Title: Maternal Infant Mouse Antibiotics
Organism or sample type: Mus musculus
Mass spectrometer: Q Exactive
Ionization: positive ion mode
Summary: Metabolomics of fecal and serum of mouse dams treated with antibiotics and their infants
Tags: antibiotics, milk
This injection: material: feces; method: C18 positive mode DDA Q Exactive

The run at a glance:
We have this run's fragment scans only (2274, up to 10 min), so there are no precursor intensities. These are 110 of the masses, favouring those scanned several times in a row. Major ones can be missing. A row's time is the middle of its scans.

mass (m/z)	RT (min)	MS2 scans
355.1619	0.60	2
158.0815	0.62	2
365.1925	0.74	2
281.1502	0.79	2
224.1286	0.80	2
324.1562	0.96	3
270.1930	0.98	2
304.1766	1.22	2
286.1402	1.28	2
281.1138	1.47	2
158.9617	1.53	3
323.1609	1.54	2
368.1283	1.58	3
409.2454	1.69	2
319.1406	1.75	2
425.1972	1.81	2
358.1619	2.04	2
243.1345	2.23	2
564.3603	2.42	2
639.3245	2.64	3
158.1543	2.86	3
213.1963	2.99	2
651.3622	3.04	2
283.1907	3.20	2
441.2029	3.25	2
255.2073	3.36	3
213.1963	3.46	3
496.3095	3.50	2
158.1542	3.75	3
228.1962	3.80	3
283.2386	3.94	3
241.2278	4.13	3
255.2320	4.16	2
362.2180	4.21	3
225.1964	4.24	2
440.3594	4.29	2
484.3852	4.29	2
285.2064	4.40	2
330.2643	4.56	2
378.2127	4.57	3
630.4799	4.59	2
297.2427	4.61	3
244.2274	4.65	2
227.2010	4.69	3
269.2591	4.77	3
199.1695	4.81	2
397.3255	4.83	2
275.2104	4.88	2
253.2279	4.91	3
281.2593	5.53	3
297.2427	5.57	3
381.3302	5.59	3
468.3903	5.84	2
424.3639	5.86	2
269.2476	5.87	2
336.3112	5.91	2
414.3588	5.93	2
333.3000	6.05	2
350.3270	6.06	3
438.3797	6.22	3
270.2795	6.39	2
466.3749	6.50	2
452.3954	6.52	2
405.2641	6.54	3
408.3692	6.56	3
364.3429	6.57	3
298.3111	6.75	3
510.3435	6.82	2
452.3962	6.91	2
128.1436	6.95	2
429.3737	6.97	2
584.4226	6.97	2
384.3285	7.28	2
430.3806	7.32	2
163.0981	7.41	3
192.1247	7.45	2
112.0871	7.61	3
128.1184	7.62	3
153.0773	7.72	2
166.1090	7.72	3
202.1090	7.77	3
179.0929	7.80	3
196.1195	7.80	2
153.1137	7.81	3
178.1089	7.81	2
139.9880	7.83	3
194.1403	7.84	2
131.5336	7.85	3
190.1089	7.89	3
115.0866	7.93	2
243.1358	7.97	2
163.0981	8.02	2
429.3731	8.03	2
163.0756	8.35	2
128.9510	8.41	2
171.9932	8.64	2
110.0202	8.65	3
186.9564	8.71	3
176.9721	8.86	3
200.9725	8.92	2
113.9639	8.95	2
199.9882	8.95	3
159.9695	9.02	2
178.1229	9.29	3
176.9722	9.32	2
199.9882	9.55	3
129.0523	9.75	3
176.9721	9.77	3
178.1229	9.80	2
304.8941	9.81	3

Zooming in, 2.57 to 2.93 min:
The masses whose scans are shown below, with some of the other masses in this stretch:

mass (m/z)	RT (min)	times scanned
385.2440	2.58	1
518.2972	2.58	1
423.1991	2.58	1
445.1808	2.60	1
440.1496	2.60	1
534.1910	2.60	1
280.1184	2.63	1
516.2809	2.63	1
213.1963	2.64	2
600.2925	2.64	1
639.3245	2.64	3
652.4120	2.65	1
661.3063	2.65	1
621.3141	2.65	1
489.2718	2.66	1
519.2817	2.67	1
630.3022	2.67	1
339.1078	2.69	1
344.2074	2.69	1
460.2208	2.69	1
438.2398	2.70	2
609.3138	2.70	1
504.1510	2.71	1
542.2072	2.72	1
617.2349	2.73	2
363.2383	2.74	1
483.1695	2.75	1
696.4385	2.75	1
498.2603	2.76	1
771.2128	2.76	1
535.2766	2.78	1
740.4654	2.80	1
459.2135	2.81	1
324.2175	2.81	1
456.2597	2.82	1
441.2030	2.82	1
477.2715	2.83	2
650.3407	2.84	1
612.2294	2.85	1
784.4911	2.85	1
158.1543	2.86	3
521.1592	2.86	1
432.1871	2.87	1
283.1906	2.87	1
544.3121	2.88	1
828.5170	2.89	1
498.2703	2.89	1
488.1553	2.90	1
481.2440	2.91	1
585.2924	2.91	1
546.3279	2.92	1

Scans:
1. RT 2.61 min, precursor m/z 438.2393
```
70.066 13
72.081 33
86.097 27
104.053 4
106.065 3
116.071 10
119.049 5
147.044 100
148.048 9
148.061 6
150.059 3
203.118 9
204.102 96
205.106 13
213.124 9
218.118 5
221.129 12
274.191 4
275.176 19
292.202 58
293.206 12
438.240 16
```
Tentative: Dicoumaroyl Spermidine (C25H31N3O4, [M+H]+), O=C(C=Cc1ccc(O)cc1)NCCCCNCCCNC(=O)C=Cc1ccc(O)cc1, or a close isomer.
Peaks:
- 72.081 C4H10N+
- 119.049 C8H7O+
- 147.044 C9H7O2+
- 203.118 C12H15N2O+
- 204.102 C12H14NO2+
- 221.129 C12H17N2O2+
- 274.191 C16H24N3O+
- 275.176 C16H23N2O2+
- 292.202 C16H26N3O2+
- 438.240 precursor

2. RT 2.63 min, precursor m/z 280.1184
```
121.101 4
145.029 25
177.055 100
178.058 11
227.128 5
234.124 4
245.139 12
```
Composition C14H18NO5+; not identified further.
Peaks:
- 121.101 C9H13+
- 145.029 C9H5O2+
- 177.055 C10H9O3+

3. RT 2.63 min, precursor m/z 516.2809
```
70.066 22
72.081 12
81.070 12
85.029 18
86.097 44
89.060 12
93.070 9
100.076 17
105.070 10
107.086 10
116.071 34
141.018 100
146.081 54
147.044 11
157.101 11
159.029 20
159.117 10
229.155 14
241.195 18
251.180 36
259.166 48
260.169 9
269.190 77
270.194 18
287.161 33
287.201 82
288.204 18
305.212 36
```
Composition C25H42NO10+; not identified further.
Peaks:
- 81.070 C6H9+
- 85.029 C4H5O2+
- 89.060 C4H9O2+
- 93.070 C7H9+
- 105.070 C8H9+
- 107.086 C8H11+
- 141.018 C6H5O4+
- 147.044 C9H7O2+
- 157.101 C12H13+
- 159.029 C6H7O5+
- 159.117 C12H15+
- 241.195 C18H25+
- 251.180 C19H23+
- 269.190 C19H25O+
- 287.201 C19H27O2+
- 305.212 C19H29O3+

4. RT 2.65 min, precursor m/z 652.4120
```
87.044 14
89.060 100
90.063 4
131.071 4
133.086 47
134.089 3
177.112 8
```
Level 3: C28H58O15 | [M+NH4]+ | HO-PEG14-OH or isomer | OCCOCCOCCOCCOCCOCCOCCOCCOCCOCCOCCOCCOCCOCCO.
Peaks:
- 87.044 C4H7O2+
- 89.060 C4H9O2+
- 131.071 C6H11O3+
- 133.086 C6H13O3+
- 177.112 C8H17O4+

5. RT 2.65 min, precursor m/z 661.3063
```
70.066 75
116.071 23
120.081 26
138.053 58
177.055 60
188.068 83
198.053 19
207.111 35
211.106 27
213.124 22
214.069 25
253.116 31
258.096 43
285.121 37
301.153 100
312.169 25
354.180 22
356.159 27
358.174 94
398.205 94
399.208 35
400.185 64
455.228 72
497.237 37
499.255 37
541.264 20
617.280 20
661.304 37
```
C30H46N4NaO11+; most likely C30H46N4O11 as [M+Na]+. No structure assigned. Class: Carboxylic acids and derivatives.
Peaks:
- 70.066 C4H8N+
- 116.071 C5H10NO2+
- 120.081 C8H10N+
- 138.053 C5H9NNaO2+
- 177.055 C10H9O3+
- 188.068 C9H11NNaO2+
- 198.053 C10H9NNaO2+
- 207.111 C9H16N2NaO2+
- 211.106 C8H16N2NaO3+
- 213.124 C10H17N2O3+
- 214.069 C7H13NNaO5+
- 253.116 C10H18N2NaO4+
- 258.096 C9H17NNaO6+
- 285.121 C14H18N2NaO3+
- 301.153 C15H22N2NaO3+
- 312.169 C16H23N3NaO2+
- 354.180 C18H25N3NaO3+
- 356.159 C17H23N3NaO4+
- 358.174 C17H25N3NaO4+
- 398.205 C20H29N3NaO4+
- 400.185 C19H27N3NaO5+
- 617.280 C28H42N4NaO10+
- 661.304 precursor
Ranked candidates for C30H46N4O11 [M+Na]+:
- CC(C)CC(NC(=O)C(NCC(=O)C(O)C(O)C(O)CO)C(C)O)C(=O)NC(Cc1ccccc1)C(=O)N1CCCC1C(=O)O (in silico), p=0.15
- other, p=0.85

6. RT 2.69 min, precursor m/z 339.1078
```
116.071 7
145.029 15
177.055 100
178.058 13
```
Composition C16H19O8+; not identified further.
Peaks:
- 145.029 C9H5O2+
- 177.055 C10H9O3+

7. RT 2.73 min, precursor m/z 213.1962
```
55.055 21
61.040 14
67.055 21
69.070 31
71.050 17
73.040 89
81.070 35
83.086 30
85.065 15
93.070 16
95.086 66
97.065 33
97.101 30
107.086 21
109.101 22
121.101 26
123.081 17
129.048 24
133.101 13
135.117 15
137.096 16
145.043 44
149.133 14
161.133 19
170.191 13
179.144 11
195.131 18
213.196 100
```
C12H25N2O+; most likely C12H24N2O as [M+H]+. No structure assigned.
Peaks:
- 55.055 C4H7+
- 67.055 C5H7+
- 69.070 C5H9+
- 71.050 C4H7O+
- 73.040 C2H5N2O+
- 81.070 C6H9+
- 83.086 C6H11+
- 85.065 C5H9O+
- 93.070 C7H9+
- 95.086 C7H11+
- 97.065 C6H9O+
- 97.101 C7H13+
- 107.086 C8H11+
- 109.101 C8H13+
- 121.101 C9H13+
- 135.117 C10H15+
- 149.133 C11H17+
- 170.191 C11H24N+
- 213.196 precursor
Ranked candidates for C12H24N2O [M+H]+:
- C=CCCCCCCCCCNC(N)=O (in silico), p=0.20
- other, p=0.80

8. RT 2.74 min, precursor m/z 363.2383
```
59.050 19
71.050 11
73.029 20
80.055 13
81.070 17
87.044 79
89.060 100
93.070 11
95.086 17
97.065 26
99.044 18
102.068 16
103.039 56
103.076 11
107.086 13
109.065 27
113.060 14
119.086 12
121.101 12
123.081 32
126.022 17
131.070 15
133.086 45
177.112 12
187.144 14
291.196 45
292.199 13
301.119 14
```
Ion formula probably C18H35O7+.
Peaks:
- 59.050 C3H7O+
- 71.050 C4H7O+
- 73.029 C3H5O2+
- 81.070 C6H9+
- 87.044 C4H7O2+
- 89.060 C4H9O2+
- 93.070 C7H9+
- 95.086 C7H11+
- 97.065 C6H9O+
- 99.044 C5H7O2+
- 103.039 C4H7O3+
- 103.076 C5H11O2+
- 107.086 C8H11+
- 109.065 C7H9O+
- 113.060 C6H9O2+
- 119.086 C9H11+
- 121.101 C9H13+
- 123.081 C8H11O+
- 131.070 C6H11O3+
- 133.086 C6H13O3+
- 177.112 C8H17O4+
- 291.196 C18H27O3+

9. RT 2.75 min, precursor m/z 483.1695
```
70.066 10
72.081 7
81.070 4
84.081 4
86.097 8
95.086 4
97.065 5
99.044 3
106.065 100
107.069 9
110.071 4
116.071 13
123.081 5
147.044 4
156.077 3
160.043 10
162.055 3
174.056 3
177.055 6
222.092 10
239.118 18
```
By mass alone: 116.071 C5H10NO2+, 106.065 C7H8N+, 86.097 C5H12N+, 72.081 C4H10N+, 70.066 C4H8N+. Formula: undetermined. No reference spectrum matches.

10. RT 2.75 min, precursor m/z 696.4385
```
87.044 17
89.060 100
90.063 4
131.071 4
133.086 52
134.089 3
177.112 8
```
[M+NH4]+ of C30H62O16, probably HO-PEG15-OH, OCCOCCOCCOCCOCCOCCOCCOCCOCCOCCOCCOCCOCCOCCOCCO.
Peaks:
- 87.044 C4H7O2+
- 89.060 C4H9O2+
- 133.086 C6H13O3+
- 177.112 C8H17O4+
Ranked candidates for C30H62O16 [M+NH4]+:
- HO-PEG15-OH, OCCOCCOCCOCCOCCOCCOCCOCCOCCOCCOCCOCCOCCOCCOCCO, p=0.89
- other, p=0.11

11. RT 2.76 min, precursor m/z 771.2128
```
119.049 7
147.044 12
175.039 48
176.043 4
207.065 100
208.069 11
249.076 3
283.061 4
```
Composition C37H39O18+; not identified further.
Peaks:
- 119.049 C8H7O+
- 147.044 C9H7O2+
- 175.039 C10H7O3+
- 207.065 C11H11O4+
- 283.061 C16H11O5+

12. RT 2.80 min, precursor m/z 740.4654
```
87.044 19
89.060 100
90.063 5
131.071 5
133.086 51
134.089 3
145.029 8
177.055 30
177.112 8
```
[M+NH4]+ of C32H66O17, probably HO-PEG16-OH, OCCOCCOCCOCCOCCOCCOCCOCCOCCOCCOCCOCCOCCOCCOCCOCCO.
Peaks:
- 87.044 C4H7O2+
- 89.060 C4H9O2+
- 131.071 C6H11O3+
- 133.086 C6H13O3+
- 145.029 C9H5O2+
- 177.055 C10H9O3+
- 177.112 C8H17O4+
Ranked candidates for C32H66O17 [M+NH4]+:
- HO-PEG16-OH, OCCOCCOCCOCCOCCOCCOCCOCCOCCOCCOCCOCCOCCOCCOCCOCCO, p=0.82
- other, p=0.18

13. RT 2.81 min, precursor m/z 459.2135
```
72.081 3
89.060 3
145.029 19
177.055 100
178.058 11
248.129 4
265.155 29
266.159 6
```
Ion formula probably C24H31N2O7+.
Peaks:
- 145.029 C9H5O2+
- 177.055 C10H9O3+
- 265.155 C14H21N2O3+

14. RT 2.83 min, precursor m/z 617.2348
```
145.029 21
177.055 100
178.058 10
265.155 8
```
Composition C30H37N2O12+; not identified further.
Peaks:
- 145.029 C9H5O2+
- 177.055 C10H9O3+
- 265.155 C14H21N2O3+

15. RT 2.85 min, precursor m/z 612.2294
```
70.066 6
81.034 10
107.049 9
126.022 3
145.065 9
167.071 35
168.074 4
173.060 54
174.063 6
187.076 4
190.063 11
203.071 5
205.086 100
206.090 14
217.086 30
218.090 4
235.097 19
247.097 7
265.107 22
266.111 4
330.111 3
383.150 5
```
C28H38NO14+; most likely C28H34O14 as [M+NH4]+. No structure assigned. Class: Lignan glycosides.
Peaks:
- 81.034 C5H5O+
- 107.049 C7H7O+
- 145.065 C10H9O+
- 167.071 C9H11O3+
- 173.060 C11H9O2+
- 190.063 C11H10O3+•
- 203.071 C12H11O3+
- 205.086 C12H13O3+
- 217.086 C13H13O3+
- 235.097 C13H15O4+
- 247.097 C14H15O4+
- 265.107 C14H17O5+
- 383.150 C22H23O6+
Ranked candidates for C28H34O14 [M+NH4]+:
- COc1cc(C2OCC3C(c4cc(OC)c(OC5OC(C(=O)O)C(O)C(O)C5O)c(OC)c4)OCC23)cc(OC)c1O (in silico), p=0.10
- other, p=0.90

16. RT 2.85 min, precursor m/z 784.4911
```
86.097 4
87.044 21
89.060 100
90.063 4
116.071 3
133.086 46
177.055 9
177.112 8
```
[M+NH4]+ of C34H70O18, probably HO-PEG17-OH, OCCOCCOCCOCCOCCOCCOCCOCCOCCOCCOCCOCCOCCOCCOCCOCCOCCO. Class: Organooxygen compounds.
Peaks:
- 87.044 C4H7O2+
- 89.060 C4H9O2+
- 133.086 C6H13O3+
- 177.055 C10H9O3+
- 177.112 C8H17O4+
Ranked candidates for C34H70O18 [M+NH4]+:
- HO-PEG17-OH, OCCOCCOCCOCCOCCOCCOCCOCCOCCOCCOCCOCCOCCOCCOCCOCCOCCO, p=0.86
- other, p=0.14

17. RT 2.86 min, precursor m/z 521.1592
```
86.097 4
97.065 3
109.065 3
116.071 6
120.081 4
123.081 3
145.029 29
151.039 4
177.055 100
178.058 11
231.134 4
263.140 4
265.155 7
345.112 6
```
C24H29N2O9S+; most likely C24H28N2O9S as [M+H]+. No structure assigned.
Peaks:
- 116.071 C5H10NO2+
- 145.029 C9H5O2+
- 151.039 C8H7O3+
- 177.055 C10H9O3+
- 265.155 C14H21N2O3+
Ranked candidates for C24H28N2O9S [M+H]+:
- COc1cc(C=CC(=O)NCCCCNC(=O)C=Cc2ccc(OS(=O)(=O)O)c(OC)c2)ccc1O (in silico), p=0.14
- other, p=0.86

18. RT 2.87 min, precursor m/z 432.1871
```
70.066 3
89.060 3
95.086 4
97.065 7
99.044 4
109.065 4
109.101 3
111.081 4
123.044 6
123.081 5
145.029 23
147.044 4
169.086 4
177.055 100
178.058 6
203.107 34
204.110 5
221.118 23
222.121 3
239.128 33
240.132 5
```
C19H30NO10+; most likely C19H26O10 as [M+NH4]+. No structure assigned.
Peaks:
- 97.065 C6H9O+
- 123.044 C7H7O2+
- 123.081 C8H11O+
- 145.029 C9H5O2+
- 177.055 C10H9O3+
- 203.107 C13H15O2+
- 221.118 C13H17O3+
- 239.128 C13H19O4+

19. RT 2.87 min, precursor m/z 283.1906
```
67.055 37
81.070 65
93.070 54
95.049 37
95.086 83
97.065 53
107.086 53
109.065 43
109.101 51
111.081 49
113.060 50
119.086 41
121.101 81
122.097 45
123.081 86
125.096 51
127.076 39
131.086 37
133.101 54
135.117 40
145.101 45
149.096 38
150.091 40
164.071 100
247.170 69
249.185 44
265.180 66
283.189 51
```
Neutral losses: H2O to 265.180, 2 H2O to 247.170. By mass alone: 149.096 C10H13O+, 135.117 C10H15+, 133.101 C10H13+, 127.076 C7H11O2+, 125.096 C8H13O+, 123.081 C8H11O+, 122.097 C8H12N+, 121.101 C9H13+, 119.086 C9H11+, 113.060 C6H9O2+, 111.081 C7H11O+, 109.101 C8H13+, 109.065 C7H9O+, 107.086 C8H11+, 97.065 C6H9O+, 95.086 C7H11+, 95.049 C6H7O+, 93.070 C7H9+, 81.070 C6H9+, 67.055 C5H7+. Formula: undetermined. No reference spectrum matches.

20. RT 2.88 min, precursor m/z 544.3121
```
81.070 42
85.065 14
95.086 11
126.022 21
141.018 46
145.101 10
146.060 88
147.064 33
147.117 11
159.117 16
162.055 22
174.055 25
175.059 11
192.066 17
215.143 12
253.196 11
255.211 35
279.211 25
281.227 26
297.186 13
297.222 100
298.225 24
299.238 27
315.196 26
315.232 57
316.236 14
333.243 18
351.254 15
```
Composition C27H46NO10+; not identified further. Class: Steroids and steroid derivatives.
Peaks:
- 81.070 C6H9+
- 85.065 C5H9O+
- 95.086 C7H11+
- 141.018 C6H5O4+
- 145.101 C11H13+
- 147.117 C11H15+
- 159.117 C12H15+
- 162.055 C9H8NO2+
- 174.055 C10H8NO2+
- 192.066 C10H10NO3+
- 215.143 C15H19O+
- 253.196 C19H25+
- 255.211 C19H27+
- 279.211 C21H27+
- 281.227 C21H29+
- 297.186 C20H25O2+
- 297.222 C21H29O+
- 299.238 C21H31O+
- 315.232 C21H31O2+
- 333.243 C21H33O3+
- 351.254 C21H35O4+

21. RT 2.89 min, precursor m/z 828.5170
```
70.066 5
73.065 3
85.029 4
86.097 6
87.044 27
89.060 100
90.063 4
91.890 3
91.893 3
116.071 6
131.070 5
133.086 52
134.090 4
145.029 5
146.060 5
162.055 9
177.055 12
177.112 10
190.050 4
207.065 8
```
[M+NH4]+ of C36H74O19; best candidate, uncertain: OCCOCCOCCOCCOCCOCCOCCOCCOCCOCCOCCOCCOCCOCCOCCOCCOCCOCCO.
Peaks:
- 87.044 C4H7O2+
- 89.060 C4H9O2+
- 131.070 C6H11O3+
- 133.086 C6H13O3+
- 145.029 C9H5O2+
- 162.055 C9H8NO2+
- 177.055 C10H9O3+
- 177.112 C8H17O4+
- 207.065 C11H11O4+
Ranked candidates for C36H74O19 [M+NH4]+:
- OCCOCCOCCOCCOCCOCCOCCOCCOCCOCCOCCOCCOCCOCCOCCOCCOCCOCCO, p=0.66
- other, p=0.34

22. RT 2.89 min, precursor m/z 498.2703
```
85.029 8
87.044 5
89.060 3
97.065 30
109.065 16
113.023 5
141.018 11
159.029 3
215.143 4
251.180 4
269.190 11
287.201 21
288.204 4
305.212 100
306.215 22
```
C25H40NO9+; most likely C25H36O9 as [M+NH4]+. No structure assigned.
Peaks:
- 85.029 C4H5O2+
- 87.044 C4H7O2+
- 97.065 C6H9O+
- 109.065 C7H9O+
- 113.023 C5H5O3+
- 141.018 C6H5O4+
- 269.190 C19H25O+
- 287.201 C19H27O2+
- 305.212 C19H29O3+

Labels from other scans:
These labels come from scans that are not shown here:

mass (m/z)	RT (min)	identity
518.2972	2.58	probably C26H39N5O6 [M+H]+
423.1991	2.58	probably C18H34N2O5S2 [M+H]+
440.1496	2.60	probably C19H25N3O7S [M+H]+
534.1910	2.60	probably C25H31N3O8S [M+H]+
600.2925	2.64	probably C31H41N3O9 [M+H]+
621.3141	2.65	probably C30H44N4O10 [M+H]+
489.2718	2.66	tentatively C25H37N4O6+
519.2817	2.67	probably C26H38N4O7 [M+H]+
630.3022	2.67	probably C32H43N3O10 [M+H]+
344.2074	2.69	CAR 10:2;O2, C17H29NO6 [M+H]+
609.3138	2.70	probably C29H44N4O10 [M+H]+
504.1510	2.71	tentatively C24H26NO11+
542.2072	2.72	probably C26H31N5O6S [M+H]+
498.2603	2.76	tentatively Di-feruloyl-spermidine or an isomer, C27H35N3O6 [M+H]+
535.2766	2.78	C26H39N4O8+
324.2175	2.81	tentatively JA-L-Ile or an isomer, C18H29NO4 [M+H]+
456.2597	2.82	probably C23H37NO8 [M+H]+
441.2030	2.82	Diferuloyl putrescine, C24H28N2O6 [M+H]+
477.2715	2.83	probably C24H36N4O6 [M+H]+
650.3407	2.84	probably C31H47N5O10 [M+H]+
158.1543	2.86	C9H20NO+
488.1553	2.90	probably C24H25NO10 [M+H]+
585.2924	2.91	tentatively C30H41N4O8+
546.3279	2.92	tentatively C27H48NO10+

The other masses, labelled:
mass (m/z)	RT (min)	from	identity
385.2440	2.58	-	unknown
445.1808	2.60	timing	probably [M+Na]+ of the molecule that gives 423.1991 (C18H34N2O5S2)
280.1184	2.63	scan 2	C14H18NO5+
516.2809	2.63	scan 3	C25H42NO10+
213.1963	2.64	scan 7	probably C12H24N2O [M+H]+
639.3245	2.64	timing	probably [M+H]+ of the molecule that gives 661.3063 (C30H46N4O11)
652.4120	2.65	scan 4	tentatively HO-PEG14-OH or an isomer, C28H58O15 [M+NH4]+, usually a lab contaminant
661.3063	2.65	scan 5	probably C30H46N4O11 [M+Na]+
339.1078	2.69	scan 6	C16H19O8+
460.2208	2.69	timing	probably [M+Na]+ of the molecule that gives 438.2398 (tentatively Dicoumaroyl Spermidine or an isomer)
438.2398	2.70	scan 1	tentatively Dicoumaroyl Spermidine or an isomer, C25H31N3O4 [M+H]+
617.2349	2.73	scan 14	C30H37N2O12+
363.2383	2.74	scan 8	tentatively C18H35O7+
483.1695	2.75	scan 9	unknown
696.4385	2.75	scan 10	likely HO-PEG15-OH, C30H62O16 [M+NH4]+, usually a lab contaminant
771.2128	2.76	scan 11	C37H39O18+
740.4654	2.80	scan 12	likely HO-PEG16-OH, C32H66O17 [M+NH4]+, usually a lab contaminant
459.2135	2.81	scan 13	tentatively C24H31N2O7+
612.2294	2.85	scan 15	probably C28H34O14 [M+NH4]+
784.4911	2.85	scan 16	likely HO-PEG17-OH, C34H70O18 [M+NH4]+, usually a lab contaminant
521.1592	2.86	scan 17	probably C24H28N2O9S [M+H]+
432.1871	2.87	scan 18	probably C19H26O10 [M+NH4]+
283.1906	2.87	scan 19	unknown
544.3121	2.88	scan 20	C27H46NO10+
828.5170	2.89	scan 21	tentatively OCCOCCOCCOCCOCCOCCOCCOCCOCCOCCOCCOCCOCCOCCOCCOCCOCCOCCO, C36H74O19 [M+NH4]+, usually a lab contaminant
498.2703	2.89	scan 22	probably C25H36O9 [M+NH4]+
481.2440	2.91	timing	probably [M+H]+ of the molecule that gives 498.2703 (C25H36O9)

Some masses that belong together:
- At 2.58 min, 2 masses probably come from one molecule, C18H34N2O5S2: 423.1991 [M+H]+ and 445.1808 [M+Na]+.
- At 2.65 min, 2 masses probably come from one molecule, C30H46N4O11: 661.3063 [M+Na]+ and 639.3245 [M+H]+.
- At 2.70 min, 2 masses probably come from one molecule, tentatively Dicoumaroyl Spermidine or an isomer (C25H31N3O4): 438.2398 [M+H]+ and 460.2208 [M+Na]+.
- At 2.89 min, 2 masses probably come from one molecule, C25H36O9: 498.2703 [M+NH4]+ and 481.2440 [M+H]+.